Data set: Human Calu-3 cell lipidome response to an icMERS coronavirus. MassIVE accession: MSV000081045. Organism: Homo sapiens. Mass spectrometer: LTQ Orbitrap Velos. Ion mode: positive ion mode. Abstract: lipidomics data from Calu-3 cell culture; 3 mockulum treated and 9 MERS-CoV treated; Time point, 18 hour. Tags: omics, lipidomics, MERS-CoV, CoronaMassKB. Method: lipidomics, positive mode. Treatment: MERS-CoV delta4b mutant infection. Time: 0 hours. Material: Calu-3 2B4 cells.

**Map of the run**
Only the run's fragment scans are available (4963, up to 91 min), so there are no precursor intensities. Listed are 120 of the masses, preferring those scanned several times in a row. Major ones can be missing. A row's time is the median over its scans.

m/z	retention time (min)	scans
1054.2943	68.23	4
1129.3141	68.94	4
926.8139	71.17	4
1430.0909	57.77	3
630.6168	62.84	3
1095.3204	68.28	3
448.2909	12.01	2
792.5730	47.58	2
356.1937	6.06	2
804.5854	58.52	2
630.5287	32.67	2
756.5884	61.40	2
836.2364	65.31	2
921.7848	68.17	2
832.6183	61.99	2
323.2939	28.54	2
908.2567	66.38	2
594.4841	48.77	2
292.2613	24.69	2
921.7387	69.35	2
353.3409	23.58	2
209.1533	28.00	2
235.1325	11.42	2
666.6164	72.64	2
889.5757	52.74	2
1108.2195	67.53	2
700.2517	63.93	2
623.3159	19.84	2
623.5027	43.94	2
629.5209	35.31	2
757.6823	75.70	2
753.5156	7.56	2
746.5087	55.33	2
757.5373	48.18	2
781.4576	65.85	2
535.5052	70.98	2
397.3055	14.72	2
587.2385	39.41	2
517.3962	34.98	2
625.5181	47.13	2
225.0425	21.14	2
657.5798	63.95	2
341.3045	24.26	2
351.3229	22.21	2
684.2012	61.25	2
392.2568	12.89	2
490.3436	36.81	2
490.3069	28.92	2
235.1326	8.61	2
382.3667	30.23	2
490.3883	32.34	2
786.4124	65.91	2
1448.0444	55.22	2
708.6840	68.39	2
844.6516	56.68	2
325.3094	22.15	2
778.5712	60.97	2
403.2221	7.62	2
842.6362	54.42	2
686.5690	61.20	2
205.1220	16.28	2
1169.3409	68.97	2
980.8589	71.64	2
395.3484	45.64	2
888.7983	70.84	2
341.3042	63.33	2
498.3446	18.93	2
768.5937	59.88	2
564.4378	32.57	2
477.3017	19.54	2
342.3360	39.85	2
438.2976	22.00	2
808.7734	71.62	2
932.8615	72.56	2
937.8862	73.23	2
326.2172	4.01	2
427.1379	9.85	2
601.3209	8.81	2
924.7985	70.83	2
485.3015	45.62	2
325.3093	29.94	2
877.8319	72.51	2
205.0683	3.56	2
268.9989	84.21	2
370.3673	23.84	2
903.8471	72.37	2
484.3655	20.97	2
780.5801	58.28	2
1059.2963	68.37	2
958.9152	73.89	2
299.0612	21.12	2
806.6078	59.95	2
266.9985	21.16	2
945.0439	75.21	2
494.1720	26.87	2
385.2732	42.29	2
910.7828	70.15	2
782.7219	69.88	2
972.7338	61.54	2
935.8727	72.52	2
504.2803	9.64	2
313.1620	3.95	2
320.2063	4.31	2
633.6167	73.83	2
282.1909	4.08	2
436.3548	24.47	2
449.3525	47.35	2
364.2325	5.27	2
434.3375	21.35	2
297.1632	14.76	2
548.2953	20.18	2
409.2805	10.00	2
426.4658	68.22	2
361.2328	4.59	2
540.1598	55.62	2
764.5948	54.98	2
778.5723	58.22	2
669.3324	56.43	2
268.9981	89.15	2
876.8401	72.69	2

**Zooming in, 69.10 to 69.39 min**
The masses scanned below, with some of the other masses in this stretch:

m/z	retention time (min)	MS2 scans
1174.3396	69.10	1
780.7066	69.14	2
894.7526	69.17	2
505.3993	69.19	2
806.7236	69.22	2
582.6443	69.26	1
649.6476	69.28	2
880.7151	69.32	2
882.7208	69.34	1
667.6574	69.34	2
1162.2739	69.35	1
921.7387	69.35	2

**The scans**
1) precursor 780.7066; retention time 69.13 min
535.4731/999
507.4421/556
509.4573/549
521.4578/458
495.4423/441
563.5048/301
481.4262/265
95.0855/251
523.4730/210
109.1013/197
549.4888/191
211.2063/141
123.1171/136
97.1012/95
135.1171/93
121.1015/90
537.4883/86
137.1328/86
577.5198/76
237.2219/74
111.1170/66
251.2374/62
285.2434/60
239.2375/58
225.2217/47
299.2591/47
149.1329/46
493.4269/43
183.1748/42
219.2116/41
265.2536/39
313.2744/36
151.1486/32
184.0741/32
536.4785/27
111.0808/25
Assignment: [M+NH4]+ of TG 45:1, C48H90O6 (rule-based lipid annotation).
Annotated peaks:
577.5198 = C37H69O4+
563.5048 = C36H67O4+
549.4888 = C35H65O4+
537.4883 = C34H65O4+
535.4731 = C34H63O4+
523.4730 = C33H63O4+
521.4578 = C33H61O4+
509.4573 = C32H61O4+
507.4421 = C32H59O4+
495.4423 = C31H59O4+
493.4269 = C31H57O4+
481.4262 = C30H57O4+
299.2591 = C18H35O3+
285.2434 = C17H33O3+
251.2374 = C17H31O+
239.2375 = C16H31O+
237.2219 = C16H29O+
225.2217 = C15H29O+
219.2116 = C16H27+
211.2063 = C14H27O+
183.1748 = C12H23O+
149.1329 = C11H17+
137.1328 = C10H17+
135.1171 = C10H15+
123.1171 = C9H15+
121.1015 = C9H13+
111.1170 = C8H15+
109.1013 = C8H13+
97.1012 = C7H13+
95.0855 = C7H11+

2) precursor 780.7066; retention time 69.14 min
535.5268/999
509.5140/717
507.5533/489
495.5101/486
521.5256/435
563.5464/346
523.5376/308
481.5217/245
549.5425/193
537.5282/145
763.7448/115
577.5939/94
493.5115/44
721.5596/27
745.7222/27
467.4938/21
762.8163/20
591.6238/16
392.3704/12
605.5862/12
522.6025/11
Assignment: Ion formula probably C48H94NO6+. This scan alone may not settle the call.

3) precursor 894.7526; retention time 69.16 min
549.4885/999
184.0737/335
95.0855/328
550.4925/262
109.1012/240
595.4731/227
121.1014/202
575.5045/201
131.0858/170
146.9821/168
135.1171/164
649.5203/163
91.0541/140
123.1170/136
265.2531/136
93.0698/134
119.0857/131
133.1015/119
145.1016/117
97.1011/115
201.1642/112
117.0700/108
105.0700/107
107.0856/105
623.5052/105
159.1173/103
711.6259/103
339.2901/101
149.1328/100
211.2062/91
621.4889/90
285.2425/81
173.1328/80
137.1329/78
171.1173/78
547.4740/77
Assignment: Level 3: TG 54:7 | C57H96O6 | [M+NH4]+.
Annotated peaks:
649.5203 = C43H69O4+
623.5052 = C41H67O4+
621.4889 = C41H65O4+
595.4731 = C39H63O4+
575.5045 = C37H67O4+
549.4885 = C35H65O4+
547.4740 = C35H63O4+
339.2901 = C21H39O3+
285.2425 = C17H33O3+
265.2531 = C18H33O+
211.2062 = C14H27O+
201.1642 = C15H21+
173.1328 = C13H17+
171.1173 = C13H15+
159.1173 = C12H15+
149.1328 = C11H17+
145.1016 = C11H13+
137.1329 = C10H17+
135.1171 = C10H15+
133.1015 = C10H13+
131.0858 = C10H11+
123.1170 = C9H15+
121.1014 = C9H13+
119.0857 = C9H11+
117.0700 = C9H9+
109.1012 = C8H13+
107.0856 = C8H11+
105.0700 = C8H9+
97.1011 = C7H13+
95.0855 = C7H11+
93.0698 = C7H9+
91.0541 = C7H7+

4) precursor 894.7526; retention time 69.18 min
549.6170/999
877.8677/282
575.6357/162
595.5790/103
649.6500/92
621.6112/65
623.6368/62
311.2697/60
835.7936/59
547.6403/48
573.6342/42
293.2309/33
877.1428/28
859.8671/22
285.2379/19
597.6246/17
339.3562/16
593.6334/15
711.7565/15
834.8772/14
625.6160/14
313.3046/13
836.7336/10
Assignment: Ion formula probably C57H100NO6+.

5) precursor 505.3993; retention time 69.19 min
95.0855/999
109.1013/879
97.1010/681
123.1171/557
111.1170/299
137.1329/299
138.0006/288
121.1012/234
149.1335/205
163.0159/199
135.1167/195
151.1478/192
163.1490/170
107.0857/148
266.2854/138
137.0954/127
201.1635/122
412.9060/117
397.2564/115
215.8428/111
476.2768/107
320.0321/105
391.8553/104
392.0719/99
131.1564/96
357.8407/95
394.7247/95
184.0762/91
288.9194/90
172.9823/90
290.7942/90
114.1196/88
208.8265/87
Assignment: Ion formula probably C30H53N2O4+. This scan alone may not settle the call. Estimated probability 0.71.
Annotated peaks:
266.2854 = C18H36N+
201.1635 = C15H21+
184.0762 = C12H10NO+
163.1490 = C12H19+
151.1478 = C11H19+
149.1335 = C11H17+
137.1329 = C10H17+
137.0954 = C9H13O+
135.1167 = C10H15+
123.1171 = C9H15+
121.1012 = C9H13+
111.1170 = C8H15+
109.1013 = C8H13+
107.0857 = C8H11+
97.1010 = C7H13+
95.0855 = C7H11+

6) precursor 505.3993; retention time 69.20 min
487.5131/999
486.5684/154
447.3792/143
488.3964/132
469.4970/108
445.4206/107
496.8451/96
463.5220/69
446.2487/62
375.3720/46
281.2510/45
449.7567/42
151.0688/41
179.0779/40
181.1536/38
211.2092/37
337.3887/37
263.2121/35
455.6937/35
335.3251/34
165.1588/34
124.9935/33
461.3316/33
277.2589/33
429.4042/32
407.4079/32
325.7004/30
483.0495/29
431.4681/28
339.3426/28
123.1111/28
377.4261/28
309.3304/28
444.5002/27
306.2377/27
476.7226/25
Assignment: Ion formula probably C30H53N2O4+. This scan alone may not settle the call. Some main peaks are unassigned, so the spectrum may be mixed.

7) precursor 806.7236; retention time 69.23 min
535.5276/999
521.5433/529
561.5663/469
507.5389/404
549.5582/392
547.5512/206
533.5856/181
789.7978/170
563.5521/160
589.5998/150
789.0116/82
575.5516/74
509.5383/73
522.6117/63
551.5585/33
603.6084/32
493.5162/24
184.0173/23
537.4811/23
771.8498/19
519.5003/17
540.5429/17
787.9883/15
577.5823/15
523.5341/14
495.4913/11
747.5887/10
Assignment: Ion formula probably C50H96NO6+. This scan alone may not settle the call.

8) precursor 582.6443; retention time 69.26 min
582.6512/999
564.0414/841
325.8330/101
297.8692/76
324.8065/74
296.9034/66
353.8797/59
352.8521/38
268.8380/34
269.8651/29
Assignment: Likely inorganic or metal-containing ion. Estimated probability 0.65.

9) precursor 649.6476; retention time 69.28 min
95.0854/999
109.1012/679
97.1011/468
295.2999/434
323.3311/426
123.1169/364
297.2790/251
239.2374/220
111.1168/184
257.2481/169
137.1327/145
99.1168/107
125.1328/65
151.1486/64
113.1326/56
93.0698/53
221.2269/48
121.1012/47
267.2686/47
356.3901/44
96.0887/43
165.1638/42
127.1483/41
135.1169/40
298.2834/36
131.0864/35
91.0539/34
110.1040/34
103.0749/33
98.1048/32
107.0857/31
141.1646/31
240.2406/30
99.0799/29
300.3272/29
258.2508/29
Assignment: Ion formula probably C43H85O3+. This ion alone may not settle the call. Estimated probability 0.67.
Annotated peaks:
323.3311 = C22H43O+
297.2790 = C19H37O2+
295.2999 = C20H39O+
267.2686 = C18H35O+
257.2481 = C16H33O2+
239.2374 = C16H31O+
221.2269 = C16H29+
165.1638 = C12H21+
151.1486 = C11H19+
137.1327 = C10H17+
127.1483 = C9H19+
125.1328 = C9H17+
123.1169 = C9H15+
121.1012 = C9H13+
113.1326 = C8H17+
111.1168 = C8H15+
109.1012 = C8H13+
99.1168 = C7H15+
97.1011 = C7H13+
95.0854 = C7H11+
93.0698 = C7H9+

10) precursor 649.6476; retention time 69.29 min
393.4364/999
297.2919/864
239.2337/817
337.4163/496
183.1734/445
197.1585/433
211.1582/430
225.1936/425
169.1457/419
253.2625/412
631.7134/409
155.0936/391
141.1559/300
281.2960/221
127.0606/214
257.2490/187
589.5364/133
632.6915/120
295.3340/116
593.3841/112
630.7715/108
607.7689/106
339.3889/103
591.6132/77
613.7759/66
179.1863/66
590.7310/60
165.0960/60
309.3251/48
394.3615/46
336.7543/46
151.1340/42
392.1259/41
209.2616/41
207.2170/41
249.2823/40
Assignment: Ion formula probably C43H85O3+. This ion alone may not settle the call. Some main peaks are unassigned, so the spectrum may be mixed.

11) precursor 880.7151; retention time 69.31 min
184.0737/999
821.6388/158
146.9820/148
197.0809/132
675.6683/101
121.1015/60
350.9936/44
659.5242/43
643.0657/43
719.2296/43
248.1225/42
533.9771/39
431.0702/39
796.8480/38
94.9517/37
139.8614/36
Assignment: Likely the lipid PC O-44:4 (C52H98NO7P, [M+H]+). Estimated probability 0.73.
Annotated peaks:
197.0809 = C10H13O4+
184.0737 = C5H15NO4P+
121.1015 = C9H13+

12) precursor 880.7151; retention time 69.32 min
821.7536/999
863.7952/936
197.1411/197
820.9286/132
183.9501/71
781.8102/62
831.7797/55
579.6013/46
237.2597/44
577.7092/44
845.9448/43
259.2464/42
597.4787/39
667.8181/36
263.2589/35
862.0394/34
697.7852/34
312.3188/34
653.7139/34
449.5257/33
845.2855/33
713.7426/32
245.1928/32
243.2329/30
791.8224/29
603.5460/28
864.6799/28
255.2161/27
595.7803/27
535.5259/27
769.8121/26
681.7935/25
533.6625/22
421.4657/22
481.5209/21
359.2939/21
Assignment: Ion formula probably C52H99NO7P+. This scan alone may not settle the call.

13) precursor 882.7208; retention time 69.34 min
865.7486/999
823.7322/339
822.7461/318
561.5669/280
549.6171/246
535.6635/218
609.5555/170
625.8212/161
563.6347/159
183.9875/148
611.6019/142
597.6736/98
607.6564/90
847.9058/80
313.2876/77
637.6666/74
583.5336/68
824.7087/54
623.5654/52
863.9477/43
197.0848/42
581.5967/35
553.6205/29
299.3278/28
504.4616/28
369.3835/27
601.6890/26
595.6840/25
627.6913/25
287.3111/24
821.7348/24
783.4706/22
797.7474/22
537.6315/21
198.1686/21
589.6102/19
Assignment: Ion formula probably C52H99NO7P+. What was isolated is the M+2 isotope of that ion.

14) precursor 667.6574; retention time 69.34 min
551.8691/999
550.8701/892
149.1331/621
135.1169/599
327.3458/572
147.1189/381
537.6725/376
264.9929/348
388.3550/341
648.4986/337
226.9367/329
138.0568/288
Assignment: Ion formula probably C43H87O4+. This scan alone may not settle the call.

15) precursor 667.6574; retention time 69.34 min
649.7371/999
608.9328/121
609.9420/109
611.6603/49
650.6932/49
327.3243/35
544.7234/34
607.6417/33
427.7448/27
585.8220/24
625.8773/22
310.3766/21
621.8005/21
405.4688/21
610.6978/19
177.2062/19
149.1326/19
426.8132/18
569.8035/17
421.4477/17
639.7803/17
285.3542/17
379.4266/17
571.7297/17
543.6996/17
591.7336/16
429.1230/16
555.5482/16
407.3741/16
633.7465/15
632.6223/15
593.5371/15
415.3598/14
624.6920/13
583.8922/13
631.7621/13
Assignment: Likely inorganic or metal-containing ion. Estimated probability 0.65.

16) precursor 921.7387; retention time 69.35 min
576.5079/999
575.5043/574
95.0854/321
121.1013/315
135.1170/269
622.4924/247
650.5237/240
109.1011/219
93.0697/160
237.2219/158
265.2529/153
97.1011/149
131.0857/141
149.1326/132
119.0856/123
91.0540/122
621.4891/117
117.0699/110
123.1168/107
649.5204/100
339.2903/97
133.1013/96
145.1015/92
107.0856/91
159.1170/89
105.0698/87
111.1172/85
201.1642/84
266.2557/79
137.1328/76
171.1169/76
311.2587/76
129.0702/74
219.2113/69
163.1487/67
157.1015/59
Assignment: Low-mass fragments fit 171.1169 C13H15+, 163.1487 C12H19+, 159.1170 C12H15+, 157.1015 C12H13+, 149.1326 C11H17+, 145.1015 C11H13+, 137.1328 C10H17+, 135.1170 C10H15+, 133.1013 C10H13+, 131.0857 C10H11+, 129.0702 C10H9+, 123.1168 C9H15+, 121.1013 C9H13+, 119.0856 C9H11+, 117.0699 C9H9+, 111.1172 C8H15+, 109.1011 C8H13+, 107.0856 C8H11+, 105.0698 C8H9+, 97.1011 C7H13+, 95.0854 C7H11+, 93.0697 C7H9+, 91.0540 C7H7+. Formula: undetermined. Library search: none.

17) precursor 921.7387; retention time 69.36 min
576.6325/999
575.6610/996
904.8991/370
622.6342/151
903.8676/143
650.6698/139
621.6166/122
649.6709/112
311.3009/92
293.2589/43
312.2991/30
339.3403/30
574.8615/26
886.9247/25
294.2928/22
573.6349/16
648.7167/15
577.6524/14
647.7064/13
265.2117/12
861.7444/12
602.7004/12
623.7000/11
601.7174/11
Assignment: Ion formula probably C54H102N2O7P+. This ion alone may not settle the call.

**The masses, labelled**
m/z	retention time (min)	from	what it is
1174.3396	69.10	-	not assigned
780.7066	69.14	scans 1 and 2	TG 45:1, C48H90O6 [M+NH4]+
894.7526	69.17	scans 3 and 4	TG 54:7, C57H96O6 [M+NH4]+
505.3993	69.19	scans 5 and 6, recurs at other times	tentatively C30H53N2O4+ (perhaps background, or a peak's tail)
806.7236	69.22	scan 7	tentatively C50H96NO6+
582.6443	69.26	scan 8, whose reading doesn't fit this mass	not assigned
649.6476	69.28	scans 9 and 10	tentatively C43H85O3+
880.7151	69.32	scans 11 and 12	likely PC O-44:4, C52H98NO7P [M+H]+
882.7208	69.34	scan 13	perhaps an isotope peak of C52H99NO7P+
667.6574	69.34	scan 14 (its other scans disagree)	tentatively C43H87O4+
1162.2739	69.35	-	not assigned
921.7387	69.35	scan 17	tentatively C54H102N2O7P+